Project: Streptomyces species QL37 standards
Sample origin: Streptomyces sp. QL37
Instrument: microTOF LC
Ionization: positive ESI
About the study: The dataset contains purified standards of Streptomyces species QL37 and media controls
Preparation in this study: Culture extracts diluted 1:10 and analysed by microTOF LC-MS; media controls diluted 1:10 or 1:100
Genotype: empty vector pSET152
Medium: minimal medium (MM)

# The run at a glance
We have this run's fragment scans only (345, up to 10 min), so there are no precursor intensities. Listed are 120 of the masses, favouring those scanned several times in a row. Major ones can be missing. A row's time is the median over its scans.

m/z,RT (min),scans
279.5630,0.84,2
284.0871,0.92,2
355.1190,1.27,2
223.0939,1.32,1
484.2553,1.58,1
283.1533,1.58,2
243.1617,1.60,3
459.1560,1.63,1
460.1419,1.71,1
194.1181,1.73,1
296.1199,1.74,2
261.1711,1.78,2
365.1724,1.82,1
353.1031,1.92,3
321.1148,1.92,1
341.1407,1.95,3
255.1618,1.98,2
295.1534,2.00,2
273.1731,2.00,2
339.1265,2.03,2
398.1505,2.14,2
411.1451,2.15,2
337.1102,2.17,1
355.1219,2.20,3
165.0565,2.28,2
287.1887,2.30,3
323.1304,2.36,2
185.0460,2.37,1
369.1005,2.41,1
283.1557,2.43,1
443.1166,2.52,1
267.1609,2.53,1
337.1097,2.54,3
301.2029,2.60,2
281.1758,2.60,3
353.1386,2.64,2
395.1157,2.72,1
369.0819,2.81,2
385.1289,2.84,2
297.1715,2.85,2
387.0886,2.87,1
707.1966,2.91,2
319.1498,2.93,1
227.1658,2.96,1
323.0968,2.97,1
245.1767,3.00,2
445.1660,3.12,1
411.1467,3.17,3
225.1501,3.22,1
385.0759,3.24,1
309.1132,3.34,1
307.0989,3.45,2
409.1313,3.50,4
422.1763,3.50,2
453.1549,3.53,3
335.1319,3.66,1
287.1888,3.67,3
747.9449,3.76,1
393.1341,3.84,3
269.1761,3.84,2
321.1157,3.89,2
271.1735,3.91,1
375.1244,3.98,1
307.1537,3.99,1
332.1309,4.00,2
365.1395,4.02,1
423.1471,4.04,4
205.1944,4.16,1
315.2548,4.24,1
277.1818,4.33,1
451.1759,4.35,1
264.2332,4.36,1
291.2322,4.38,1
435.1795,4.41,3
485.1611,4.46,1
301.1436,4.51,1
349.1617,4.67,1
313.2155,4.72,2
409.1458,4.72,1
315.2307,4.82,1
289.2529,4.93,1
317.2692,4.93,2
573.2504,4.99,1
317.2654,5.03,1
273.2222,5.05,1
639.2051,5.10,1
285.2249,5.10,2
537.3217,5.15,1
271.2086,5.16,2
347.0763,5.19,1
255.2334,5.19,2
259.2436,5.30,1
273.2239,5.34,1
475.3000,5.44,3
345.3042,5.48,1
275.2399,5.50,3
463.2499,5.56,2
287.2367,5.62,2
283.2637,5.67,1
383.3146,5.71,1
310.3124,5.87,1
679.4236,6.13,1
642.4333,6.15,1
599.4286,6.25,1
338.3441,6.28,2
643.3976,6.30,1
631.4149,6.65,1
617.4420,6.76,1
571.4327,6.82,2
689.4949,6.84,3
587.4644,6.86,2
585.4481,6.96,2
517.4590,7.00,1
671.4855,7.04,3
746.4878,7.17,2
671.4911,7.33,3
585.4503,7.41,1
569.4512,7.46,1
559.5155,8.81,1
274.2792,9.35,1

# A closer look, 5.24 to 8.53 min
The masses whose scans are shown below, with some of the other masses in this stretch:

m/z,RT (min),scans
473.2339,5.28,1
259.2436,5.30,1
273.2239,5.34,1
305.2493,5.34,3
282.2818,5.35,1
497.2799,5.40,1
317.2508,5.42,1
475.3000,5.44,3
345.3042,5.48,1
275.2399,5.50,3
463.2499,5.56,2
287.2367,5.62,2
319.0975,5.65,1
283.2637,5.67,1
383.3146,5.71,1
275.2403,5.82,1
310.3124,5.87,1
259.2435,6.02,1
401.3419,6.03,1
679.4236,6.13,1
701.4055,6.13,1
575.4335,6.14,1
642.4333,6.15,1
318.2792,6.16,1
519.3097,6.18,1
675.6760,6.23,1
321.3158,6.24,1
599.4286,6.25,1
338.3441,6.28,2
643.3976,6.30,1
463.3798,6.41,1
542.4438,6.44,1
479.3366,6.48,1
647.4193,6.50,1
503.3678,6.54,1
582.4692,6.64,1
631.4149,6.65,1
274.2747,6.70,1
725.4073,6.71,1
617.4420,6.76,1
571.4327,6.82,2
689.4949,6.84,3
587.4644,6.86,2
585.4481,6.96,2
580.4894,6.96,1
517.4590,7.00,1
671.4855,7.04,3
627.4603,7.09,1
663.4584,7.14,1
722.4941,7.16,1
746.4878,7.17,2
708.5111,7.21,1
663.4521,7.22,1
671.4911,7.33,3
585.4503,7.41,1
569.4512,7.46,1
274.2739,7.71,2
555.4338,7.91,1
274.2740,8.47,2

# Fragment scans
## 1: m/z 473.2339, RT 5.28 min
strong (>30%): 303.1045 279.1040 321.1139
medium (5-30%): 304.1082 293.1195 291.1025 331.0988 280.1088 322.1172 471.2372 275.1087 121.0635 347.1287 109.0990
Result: Candidate ion formulas, none certain: C30H33O5+ 0.72; C28H34NaO5+ 0.09. Assuming C30H33O5+: fragment formulas: 347.1287 C22H19O4+, 331.0988 C21H15O4+, 321.1139 C20H17O4+, 303.1045 C20H15O3+, 293.1195 C19H17O3+, 291.1025 C19H15O3+, 279.1040 C18H15O3+, 275.1087 C19H15O2+, 121.0635 C8H9O+. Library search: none.

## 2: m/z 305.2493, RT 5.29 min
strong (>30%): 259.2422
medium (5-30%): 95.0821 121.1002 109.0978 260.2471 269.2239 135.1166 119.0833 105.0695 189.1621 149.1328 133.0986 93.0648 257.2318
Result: Ion formula C20H33O2+; adduct and structure open.
Peak formulas, by exact mass:
- 105.0695 = C8H9+
- 121.1002 = C9H13+ (C11H20O2 lost)
- 135.1166 = C10H15+ (C10H18O2 lost)
- 149.1328 = C11H17+ (C9H16O2 lost)
- 189.1621 = C14H21+ (C6H12O2 lost)
- 259.2422 = C19H31+ (CH2O2 lost)
- 269.2239 = C20H29+ (2 H2O lost)

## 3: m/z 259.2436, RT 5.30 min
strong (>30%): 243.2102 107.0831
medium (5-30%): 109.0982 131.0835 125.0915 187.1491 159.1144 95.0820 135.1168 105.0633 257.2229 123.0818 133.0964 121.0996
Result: Best ion formula, uncertain: C19H31+. Much of the strong signal is not assigned to this ion.

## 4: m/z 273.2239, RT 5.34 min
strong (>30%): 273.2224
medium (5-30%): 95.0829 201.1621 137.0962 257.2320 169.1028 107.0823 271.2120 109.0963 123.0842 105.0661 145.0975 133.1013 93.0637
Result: Best ion formula, uncertain: C19H29O+. Much of the strong signal is not assigned to this ion.

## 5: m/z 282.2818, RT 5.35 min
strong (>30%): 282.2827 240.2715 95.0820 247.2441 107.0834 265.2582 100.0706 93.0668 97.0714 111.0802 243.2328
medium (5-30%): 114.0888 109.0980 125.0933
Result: Neutral losses: H2O + NH3 to 247.2441, C2H2O to 240.2715. No confident formula. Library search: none.

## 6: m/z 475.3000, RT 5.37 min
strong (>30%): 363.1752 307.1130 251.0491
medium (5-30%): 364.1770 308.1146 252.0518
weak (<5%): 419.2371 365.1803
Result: C28H44O4P+; most likely C28H43O4P as [M+H]+. No structure assigned.

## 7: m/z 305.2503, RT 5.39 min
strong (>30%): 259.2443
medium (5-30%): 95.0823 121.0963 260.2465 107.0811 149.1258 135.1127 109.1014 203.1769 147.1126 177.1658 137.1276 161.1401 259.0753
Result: Ion formula C20H33O2+; adduct and structure open. Much of the strong signal is not assigned to this ion.

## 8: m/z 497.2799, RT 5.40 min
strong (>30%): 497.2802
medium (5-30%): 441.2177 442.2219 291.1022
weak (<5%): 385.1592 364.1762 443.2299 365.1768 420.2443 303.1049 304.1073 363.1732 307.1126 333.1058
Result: Appears at about the same time as scan 6, and together they fit one molecule, C28H43O4P, as [M+H]+ there and [M+Na]+ here. That would make the ion C28H43NaO4P+.
Peak formulas, by exact mass:
- 307.1126 = C16H20O4P+ (C12H23Na lost)
- 441.2177 = C24H35NaO4P+ (C4H8 lost)
- 497.2802 = precursor

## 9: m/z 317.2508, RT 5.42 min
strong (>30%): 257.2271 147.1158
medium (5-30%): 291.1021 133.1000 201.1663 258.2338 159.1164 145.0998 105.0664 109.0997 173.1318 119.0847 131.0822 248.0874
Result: Ion formula C21H33O2+; adduct and structure open.
Peak formulas, by exact mass:
- 109.0997 = C8H13+
- 119.0847 = C9H11+ (C12H22O2 lost)
- 133.1000 = C10H13+ (C11H20O2 lost)
- 145.0998 = C11H13+ (C10H20O2 lost)
- 147.1158 = C11H15+ (C10H18O2 lost)
- 159.1164 = C12H15+ (C9H18O2 lost)
- 173.1318 = C13H17+ (C8H16O2 lost)
- 257.2271 = C19H29+ (C2H4O2 lost)
Ranked candidates for C21H32O2 [M+H]+:
- Methyl levopimarate, COC(=O)C1(C)CCCC2(C)C3CC=C(C(C)C)C=C3CCC12 (9%)
- Methyl palustrate, COC(=O)C1(C)CCCC2(C)C3=C(C=C(C(C)C)CC3)CCC12 (3%)
- not listed (88%)

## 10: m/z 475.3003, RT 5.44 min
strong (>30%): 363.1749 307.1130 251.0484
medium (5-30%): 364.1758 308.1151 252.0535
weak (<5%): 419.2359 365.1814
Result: C28H44O4P+; most likely C28H43O4P as [M+H]+. No structure assigned.

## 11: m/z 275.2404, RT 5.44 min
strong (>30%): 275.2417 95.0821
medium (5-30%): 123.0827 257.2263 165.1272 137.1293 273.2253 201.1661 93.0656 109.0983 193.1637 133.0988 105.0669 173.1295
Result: Neutral losses: H2O to 257.2263. No confident formula. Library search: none.

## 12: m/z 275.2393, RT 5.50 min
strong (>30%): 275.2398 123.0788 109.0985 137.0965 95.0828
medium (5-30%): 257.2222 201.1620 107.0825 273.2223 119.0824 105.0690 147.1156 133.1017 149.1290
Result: C19H31O+; most likely C19H30O as [M+H]+. No structure assigned.
Peak formulas, by exact mass:
- 105.0690 = C8H9+ (C11H22O lost)
- 123.0788 = C8H11O+ (C11H20 lost)
- 133.1017 = C10H13+ (C9H18O lost)
- 137.0965 = C9H13O+ (C10H18 lost)
- 147.1156 = C11H15+ (C8H16O lost)
- 201.1620 = C15H21+ (C4H10O lost)
- 275.2398 = precursor
Ranked candidates for C19H30O [M+H]+:
- Androstenol, CC12C=CCC1C1CCC3CC(O)CCC3(C)C1CC2 (33%)
- not listed (67%)

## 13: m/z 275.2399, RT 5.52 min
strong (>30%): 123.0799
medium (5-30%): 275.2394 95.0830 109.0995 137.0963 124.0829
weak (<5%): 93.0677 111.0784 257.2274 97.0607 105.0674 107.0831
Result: C19H31O+; most likely C19H30O as [M+H]+. No structure assigned. This scan alone may not settle the call.
Peak formulas, by exact mass:
- 109.0995 = C8H13+ (C11H18O lost)
- 123.0799 = C8H11O+ (C11H20 lost)
- 137.0963 = C9H13O+ (C10H18 lost)
- 275.2394 = precursor
Ranked candidates for C19H30O [M+H]+:
- Androstenol, CC12C=CCC1C1CCC3CC(O)CCC3(C)C1CC2 (27%)
- not listed (73%)

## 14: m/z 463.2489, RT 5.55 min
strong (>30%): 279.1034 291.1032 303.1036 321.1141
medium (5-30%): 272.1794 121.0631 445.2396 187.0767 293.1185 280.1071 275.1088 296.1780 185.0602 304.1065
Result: Best ion formula, uncertain: C29H35O5+.
Peak formulas, by exact mass:
- 121.0631 = C8H9O+
- 185.0602 = C12H9O2+
- 187.0767 = C12H11O2+
- 275.1088 = C19H15O2+ (C10H20O3 lost)
- 279.1034 = C18H15O3+ (C11H20O2 lost)
- 291.1032 = C19H15O3+ (C10H20O2 lost)
- 293.1185 = C19H17O3+ (C10H18O2 lost)
- 303.1036 = C20H15O3+ (C9H20O2 lost)
- 321.1141 = C20H17O4+ (C9H18O lost)
- 445.2396 = C29H33O4+ (H2O lost)

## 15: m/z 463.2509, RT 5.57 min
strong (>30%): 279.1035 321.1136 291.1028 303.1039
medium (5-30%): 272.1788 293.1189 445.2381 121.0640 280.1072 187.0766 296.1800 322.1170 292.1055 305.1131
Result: Best ion formula, uncertain: C29H35O5+.
Peak formulas, by exact mass:
- 121.0640 = C8H9O+
- 187.0766 = C12H11O2+
- 279.1035 = C18H15O3+ (C11H20O2 lost)
- 291.1028 = C19H15O3+ (C10H20O2 lost)
- 293.1189 = C19H17O3+ (C10H18O2 lost)
- 303.1039 = C20H15O3+ (C9H20O2 lost)
- 321.1136 = C20H17O4+ (C9H18O lost)
- 445.2381 = C29H33O4+ (H2O lost)

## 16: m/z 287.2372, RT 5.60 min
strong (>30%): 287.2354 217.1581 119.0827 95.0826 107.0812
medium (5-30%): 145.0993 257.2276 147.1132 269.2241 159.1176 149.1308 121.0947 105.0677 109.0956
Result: Ion formula C20H31O+; adduct and structure open. Much of the strong signal is not assigned to this ion.

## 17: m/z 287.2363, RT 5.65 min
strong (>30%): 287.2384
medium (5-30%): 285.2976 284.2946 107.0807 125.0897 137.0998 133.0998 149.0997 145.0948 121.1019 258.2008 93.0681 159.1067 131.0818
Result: Best ion formula, uncertain: C20H31O+. This scan alone may not settle the call.

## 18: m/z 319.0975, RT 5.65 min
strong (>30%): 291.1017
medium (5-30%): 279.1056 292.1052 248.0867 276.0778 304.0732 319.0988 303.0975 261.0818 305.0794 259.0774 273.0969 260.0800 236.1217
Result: Best ion formula, uncertain: C20H15O4+.
Peak formulas, by exact mass:
- 259.0774 = C18H11O2+ (C2H4O2 lost)
- 291.1017 = C19H15O3+ (CO lost)
- 305.0794 = C19H13O4+ (CH2 lost)
- 319.0988 = precursor

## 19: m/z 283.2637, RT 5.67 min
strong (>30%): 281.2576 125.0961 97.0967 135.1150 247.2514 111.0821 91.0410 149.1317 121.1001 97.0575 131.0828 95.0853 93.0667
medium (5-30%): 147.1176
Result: Best ion formula, uncertain: C18H35O2+. Much of the strong signal is not assigned to this ion.

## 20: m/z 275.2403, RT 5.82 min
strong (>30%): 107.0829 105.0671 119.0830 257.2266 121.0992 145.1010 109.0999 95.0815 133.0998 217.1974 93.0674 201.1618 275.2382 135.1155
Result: Ion formula C19H31O+; adduct and structure open.

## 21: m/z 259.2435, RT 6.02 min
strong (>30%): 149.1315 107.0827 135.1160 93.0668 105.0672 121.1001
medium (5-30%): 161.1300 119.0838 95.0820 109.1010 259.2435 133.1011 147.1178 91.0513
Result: Ion formula C19H31+; adduct and structure open.
Peak formulas, by exact mass:
- 109.1010 = C8H13+ (C11H18 lost)
- 119.0838 = C9H11+ (C10H20 lost)
- 121.1001 = C9H13+ (C10H18 lost)
- 133.1011 = C10H13+ (C9H18 lost)
- 135.1160 = C10H15+ (C9H16 lost)
- 147.1178 = C11H15+ (C8H16 lost)
- 149.1315 = C11H17+ (C8H14 lost)
- 259.2435 = precursor

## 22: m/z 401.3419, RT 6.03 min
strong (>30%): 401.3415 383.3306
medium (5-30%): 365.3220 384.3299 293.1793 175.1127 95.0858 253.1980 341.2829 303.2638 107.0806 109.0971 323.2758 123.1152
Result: Ion formula C27H45O2+; adduct and structure open.
Peak formulas, by exact mass:
- 95.0858 = C7H11+
- 123.1152 = C9H15+
- 175.1127 = C12H15O+
- 323.2758 = C24H35+
- 341.2829 = C24H37O+ (C3H8O lost)
- 365.3220 = C27H41+ (2 H2O lost)
- 383.3306 = C27H43O+ (H2O lost)
- 401.3415 = precursor
Ranked candidates for C27H44O2 [M+H]+:
- alfacalcidol, C=C1C(=CC=C2CCCC3(C)C2CCC3C(C)CCCC(C)C)CC(O)CC1O (12%)
- cholesta-5,7-dien-3beta,25-diol, CC(CCCC(C)(C)O)C1CCC2C3=CC=C4CC(O)CCC4(C)C3CCC21C (4%)
- Cholesta-5,7-diene-1,3-diol, CC(C)CCCC(C)C1CCC2C3=CC=C4CC(O)CC(O)C4(C)C3CCC21C (4%)
- 7-Oxocholesterol, CC(C)CCCC(C)C1CCC2C3C(=O)C=C4CC(O)CCC4(C)C3CCC12C (3%)
- not listed (77%)

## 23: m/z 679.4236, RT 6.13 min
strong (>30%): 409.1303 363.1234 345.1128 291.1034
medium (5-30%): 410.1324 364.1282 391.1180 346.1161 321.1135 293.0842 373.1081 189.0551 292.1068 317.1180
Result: Candidate ion formulas, none certain: C41H59O8+ 0.68. Top candidate: [M+H]+ of C41H58O8. Assuming C41H59O8+: fragment formulas: 409.1303 C23H21O7+, 373.1081 C23H17O5+, 363.1234 C22H19O5+, 345.1128 C22H17O4+, 321.1135 C20H17O4+, 317.1180 C21H17O3+, 293.0842 C18H13O4+, 291.1034 C19H15O3+, 189.0551 C11H9O3+. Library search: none.

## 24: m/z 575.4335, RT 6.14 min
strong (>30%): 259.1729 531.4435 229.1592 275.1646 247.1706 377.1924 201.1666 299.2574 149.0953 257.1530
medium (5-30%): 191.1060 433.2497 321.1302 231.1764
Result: Best ion formula, uncertain: C35H59O6+.
Peak formulas, by exact mass:
- 149.0953 = C10H13O+
- 191.1060 = C12H15O2+
- 229.1592 = C16H21O+
- 231.1764 = C16H23O+
- 247.1706 = C16H23O2+
- 257.1530 = C17H21O2+
- 275.1646 = C17H23O3+
- 299.2574 = C18H35O3+
- 321.1302 = C17H21O6+
- 377.1924 = C21H29O6+ (C14H30 lost)
- 531.4435 = C34H59O4+ (CO2 lost)

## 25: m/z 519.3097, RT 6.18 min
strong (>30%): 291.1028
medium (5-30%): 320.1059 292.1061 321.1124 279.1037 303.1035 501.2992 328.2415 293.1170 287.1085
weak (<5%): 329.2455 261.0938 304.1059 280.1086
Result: Neutral losses: H2O to 501.2992. Candidate ion formulas, none certain: C33H43O5+ 0.60. Assuming C33H43O5+: peaks explained: 501.2992 C33H41O4+, 329.2455 C22H33O2+, 321.1124 C20H17O4+, 303.1035 C20H15O3+, 293.1170 C19H17O3+, 291.1028 C19H15O3+, 287.1085 C20H15O2+, 279.1037 C18H15O3+, 261.0938 C18H13O2+. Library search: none.

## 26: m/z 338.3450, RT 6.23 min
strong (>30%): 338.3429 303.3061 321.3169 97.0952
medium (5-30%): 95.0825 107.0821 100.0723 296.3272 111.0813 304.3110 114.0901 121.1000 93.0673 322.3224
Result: A weak lead: FA 22:1 amide, C22H43NO, [M+H]+.
Peak formulas, by exact mass:
- 111.0813 = C7H11O+
- 114.0901 = C6H12NO+
- 121.1000 = C9H13+
- 303.3061 = C22H39+ (H2O + NH3 lost)
- 321.3169 = C22H41O+ (NH3 lost)
- 338.3429 = precursor

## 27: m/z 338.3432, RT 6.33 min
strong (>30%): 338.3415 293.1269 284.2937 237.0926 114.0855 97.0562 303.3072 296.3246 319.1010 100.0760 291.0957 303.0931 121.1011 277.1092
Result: Ion formula C22H44NO+; adduct and structure open. This scan alone may not settle the call. Much of the strong signal is not assigned to this ion.

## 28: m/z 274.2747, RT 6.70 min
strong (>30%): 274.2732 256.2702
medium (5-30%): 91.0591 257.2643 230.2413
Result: Ion formula C16H36NO2+; adduct and structure open. This scan alone may not settle the call.

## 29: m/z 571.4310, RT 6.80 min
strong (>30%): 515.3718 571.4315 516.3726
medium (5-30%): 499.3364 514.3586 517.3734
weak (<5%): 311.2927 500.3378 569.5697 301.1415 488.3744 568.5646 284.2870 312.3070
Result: Best ion formula, uncertain: C34H60NaO5+.
Peak formulas, by exact mass:
- 499.3364 = C29H48NaO5+ (C5H12 lost)
- 515.3718 = C30H52NaO5+ (C4H8 lost)
- 571.4315 = precursor

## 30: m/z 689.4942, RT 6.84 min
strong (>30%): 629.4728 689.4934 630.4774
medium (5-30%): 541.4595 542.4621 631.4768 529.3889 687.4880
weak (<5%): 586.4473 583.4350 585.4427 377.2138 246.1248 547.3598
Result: Best ion formula, uncertain: C39H70NaO8+.
Peak formulas, by exact mass:
- 529.3889 = C31H54NaO5+ (C8H16O3 lost)
- 629.4728 = C37H66NaO6+ (C2H4O2 lost)
Ranked candidates for C39H70O8 [M+Na]+:
- Plagioneurin a, CCCCCCCCCCCCC(O)C1CCC(C(O)CC(CCCCC(O)CCCCCCCC2=CC(C)OC2=O)OC(C)=O)O1 (10%)
- Uvaribonin, CCCCCCCCCCCCC(O)C1CCC(C(CC(O)CCCCCCCCCC(O)CCC2=CC(C)OC2=O)OC(C)=O)O1 (7%)
- not listed (83%)

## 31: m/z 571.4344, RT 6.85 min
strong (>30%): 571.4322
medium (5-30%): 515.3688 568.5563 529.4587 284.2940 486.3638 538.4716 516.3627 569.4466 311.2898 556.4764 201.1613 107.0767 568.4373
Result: Best ion formula, uncertain: C34H60NaO5+. This scan alone may not settle the call.

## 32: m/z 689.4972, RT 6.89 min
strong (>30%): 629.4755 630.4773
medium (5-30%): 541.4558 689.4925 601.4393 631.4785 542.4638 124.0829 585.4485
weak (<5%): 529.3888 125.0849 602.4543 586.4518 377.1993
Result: Best ion formula, uncertain: C39H70NaO8+.
Peak formulas, by exact mass:
- 529.3888 = C31H54NaO5+ (C8H16O3 lost)
- 629.4755 = C37H66NaO6+ (C2H4O2 lost)
- 689.4925 = precursor
Ranked candidates for C39H70O8 [M+Na]+:
- Plagioneurin a, CCCCCCCCCCCCC(O)C1CCC(C(O)CC(CCCCC(O)CCCCCCCC2=CC(C)OC2=O)OC(C)=O)O1 (10%)
- Uvaribonin, CCCCCCCCCCCCC(O)C1CCC(C(CC(O)CCCCCCCCCC(O)CCC2=CC(C)OC2=O)OC(C)=O)O1 (7%)
- not listed (83%)

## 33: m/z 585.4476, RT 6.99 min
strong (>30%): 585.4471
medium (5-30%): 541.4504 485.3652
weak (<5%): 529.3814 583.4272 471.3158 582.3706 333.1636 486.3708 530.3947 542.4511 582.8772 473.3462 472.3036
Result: Neutral losses: CO2 to 541.4504, C4H8 to 529.3814. No confident formula. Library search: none.

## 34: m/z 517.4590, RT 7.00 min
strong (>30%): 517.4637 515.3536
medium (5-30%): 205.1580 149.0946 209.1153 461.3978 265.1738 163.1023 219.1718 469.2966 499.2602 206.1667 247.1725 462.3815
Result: Neutral losses: C4H8 to 461.3978. No confident formula. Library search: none.

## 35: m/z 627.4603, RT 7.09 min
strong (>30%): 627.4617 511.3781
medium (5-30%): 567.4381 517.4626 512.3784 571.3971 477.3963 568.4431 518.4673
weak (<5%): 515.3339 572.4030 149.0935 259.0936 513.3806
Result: Neutral losses: C4H8 to 571.3971, C2H4O2 to 567.4381. No confident formula. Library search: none.

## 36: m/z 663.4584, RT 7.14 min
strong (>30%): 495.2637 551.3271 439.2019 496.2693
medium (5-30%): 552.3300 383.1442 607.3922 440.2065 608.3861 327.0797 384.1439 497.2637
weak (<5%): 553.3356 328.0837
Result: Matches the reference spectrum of Tris(2,4-di-tert-butylphenyl)phosphate. Formula C42H63O4P, ion [M+H]+, structure CC(C)(C)c1ccc(OP(=O)(Oc2ccc(C(C)(C)C)cc2C(C)(C)C)Oc2ccc(C(C)(C)C)cc2C(C)(C)C)c(C(C)(C)C)c1.
Peak formulas, by exact mass:
- 383.1442 = C22H24O4P+
- 439.2019 = C26H32O4P+
- 495.2637 = C30H40O4P+ (C12H24 lost)
- 551.3271 = C34H48O4P+ (C8H16 lost)
- 607.3922 = C38H56O4P+ (C4H8 lost)

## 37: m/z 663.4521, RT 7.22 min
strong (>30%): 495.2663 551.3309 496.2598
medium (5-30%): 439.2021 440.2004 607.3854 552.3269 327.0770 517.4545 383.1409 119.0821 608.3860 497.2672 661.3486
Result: Likely Tris(2,4-di-tert-butylphenyl)phosphate, CC(C)(C)c1ccc(OP(=O)(Oc2ccc(C(C)(C)C)cc2C(C)(C)C)Oc2ccc(C(C)(C)C)cc2C(C)(C)C)c(C(C)(C)C)c1 (C42H63O4P, [M+H]+).
Peak formulas, by exact mass:
- 383.1409 = C22H24O4P+
- 439.2021 = C26H32O4P+
- 495.2663 = C30H40O4P+ (C12H24 lost)
- 551.3309 = C34H48O4P+ (C8H16 lost)
- 607.3854 = C38H56O4P+ (C4H8 lost)
Ranked candidates for C42H63O4P [M+H]+:
- Tris(2,4-di-tert-butylphenyl)phosphate, CC(C)(C)c1ccc(OP(=O)(Oc2ccc(C(C)(C)C)cc2C(C)(C)C)Oc2ccc(C(C)(C)C)cc2C(C)(C)C)c(C(C)(C)C)c1 (82%)
- not listed (18%)

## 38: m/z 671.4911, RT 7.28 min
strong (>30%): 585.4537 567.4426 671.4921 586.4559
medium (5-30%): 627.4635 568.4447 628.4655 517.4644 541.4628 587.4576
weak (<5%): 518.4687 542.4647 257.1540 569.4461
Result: Candidate ion formulas, none certain: C41H67O7+ 0.31. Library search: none.

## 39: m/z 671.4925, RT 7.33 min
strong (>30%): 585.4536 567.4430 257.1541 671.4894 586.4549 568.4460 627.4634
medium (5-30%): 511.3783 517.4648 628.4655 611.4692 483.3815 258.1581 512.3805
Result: Neutral losses: C2H4O2 to 611.4692. Candidate ion formulas, none certain: C41H67O7+ 0.29. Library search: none.

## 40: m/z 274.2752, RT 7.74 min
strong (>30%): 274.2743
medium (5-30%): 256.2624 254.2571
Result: Best ion formula, uncertain: C16H36NO2+. This scan alone may not settle the call.
Peak formulas, by exact mass:
- 256.2624 = C16H34NO+ (H2O lost)
- 274.2743 = precursor
Ranked candidates:
- Lauryldiethanolamine, CCCCCCCCCCCCN(CCO)CCO as [M+H]+ (21%)
- Palmitic acid, CCCCCCCCCCCCCCCC(=O)O as [M+NH4]+ (10%)
- not listed (69%)

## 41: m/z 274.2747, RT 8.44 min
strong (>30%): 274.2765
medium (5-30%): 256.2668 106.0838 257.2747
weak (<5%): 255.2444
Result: Best ion formula, uncertain: C16H36NO2+.

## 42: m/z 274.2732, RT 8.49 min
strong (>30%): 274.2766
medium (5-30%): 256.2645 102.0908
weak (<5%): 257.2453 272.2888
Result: Ion formula C16H36NO2+; adduct and structure open.
Peak formulas, by exact mass:
- 102.0908 = C5H12NO+ (C11H24O lost)
- 256.2645 = C16H34NO+ (H2O lost)
- 257.2453 = C16H33O2+ (NH3 lost)
- 274.2766 = precursor

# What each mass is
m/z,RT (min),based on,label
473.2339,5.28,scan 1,unassigned
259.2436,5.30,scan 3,tentatively C19H31+ (the spectrum may be mixed)
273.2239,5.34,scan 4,tentatively C19H29O+ (the spectrum may be mixed)
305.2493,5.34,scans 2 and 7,C20H33O2+
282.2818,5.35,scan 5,unassigned
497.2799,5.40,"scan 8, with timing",probably [M+Na]+ of the molecule that gives 475.3000 (C28H43O4P)
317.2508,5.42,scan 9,C21H33O2+
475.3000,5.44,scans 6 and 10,probably C28H43O4P [M+H]+
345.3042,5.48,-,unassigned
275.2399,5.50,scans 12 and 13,probably C19H30O [M+H]+
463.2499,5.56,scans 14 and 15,tentatively C29H35O5+
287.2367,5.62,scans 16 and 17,probably C20H31O+ (the spectrum may be mixed)
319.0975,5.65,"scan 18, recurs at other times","tentatively C20H15O4+ (perhaps background, or a peak's tail)"
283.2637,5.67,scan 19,tentatively C18H35O2+ (the spectrum may be mixed)
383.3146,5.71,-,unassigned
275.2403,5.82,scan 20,probably C19H31O+
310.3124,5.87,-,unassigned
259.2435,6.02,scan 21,C19H31+
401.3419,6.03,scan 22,C27H45O2+
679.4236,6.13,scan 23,unassigned
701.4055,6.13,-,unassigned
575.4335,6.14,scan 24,tentatively C35H59O6+
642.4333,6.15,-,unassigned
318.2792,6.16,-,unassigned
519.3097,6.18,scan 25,unassigned
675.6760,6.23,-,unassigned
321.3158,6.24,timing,"probably [M+H-NH3]+ of the molecule that gives 338.3441 (tentatively FA 22:1 amide), usually a lab contaminant"
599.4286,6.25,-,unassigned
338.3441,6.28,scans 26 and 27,"tentatively FA 22:1 amide, C22H43NO [M+H]+, usually a lab contaminant"
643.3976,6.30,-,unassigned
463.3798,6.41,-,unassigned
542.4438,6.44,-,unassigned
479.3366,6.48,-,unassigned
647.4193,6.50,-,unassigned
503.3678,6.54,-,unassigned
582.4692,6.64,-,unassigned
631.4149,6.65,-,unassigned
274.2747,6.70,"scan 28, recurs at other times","probably C16H36NO2+ (perhaps background, or a peak's tail)"
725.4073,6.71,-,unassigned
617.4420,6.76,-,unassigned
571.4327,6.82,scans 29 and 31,tentatively C34H60NaO5+
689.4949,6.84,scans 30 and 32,tentatively C39H70NaO8+
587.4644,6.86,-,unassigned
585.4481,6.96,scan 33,unassigned
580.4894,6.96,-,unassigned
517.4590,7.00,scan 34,unassigned
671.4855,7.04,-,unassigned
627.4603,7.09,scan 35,unassigned
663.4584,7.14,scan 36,"putatively Tris(2,4-di-tert-butylphenyl)phosphate, C42H63O4P [M+H]+, usually a lab contaminant"
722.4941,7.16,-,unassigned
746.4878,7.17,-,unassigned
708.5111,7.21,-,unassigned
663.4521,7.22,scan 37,"likely Tris(2,4-di-tert-butylphenyl)phosphate, C42H63O4P [M+H]+, usually a lab contaminant"
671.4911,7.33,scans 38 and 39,unassigned
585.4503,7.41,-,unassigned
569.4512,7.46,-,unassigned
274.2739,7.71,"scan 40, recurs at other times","tentatively C16H36NO2+ (perhaps background, or a peak's tail)"
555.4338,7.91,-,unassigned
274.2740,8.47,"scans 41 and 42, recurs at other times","tentatively C16H36NO2+ (perhaps background, or a peak's tail)"

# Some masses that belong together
- At 5.44 min, 2 masses probably come from one molecule, C28H43O4P: 475.3000 [M+H]+ and 497.2799 [M+Na]+.
- At 6.28 min, 2 masses probably come from one molecule, tentatively FA 22:1 amide (C22H43NO), usually a lab contaminant: 338.3441 [M+H]+ and 321.3158 [M+H-NH3]+.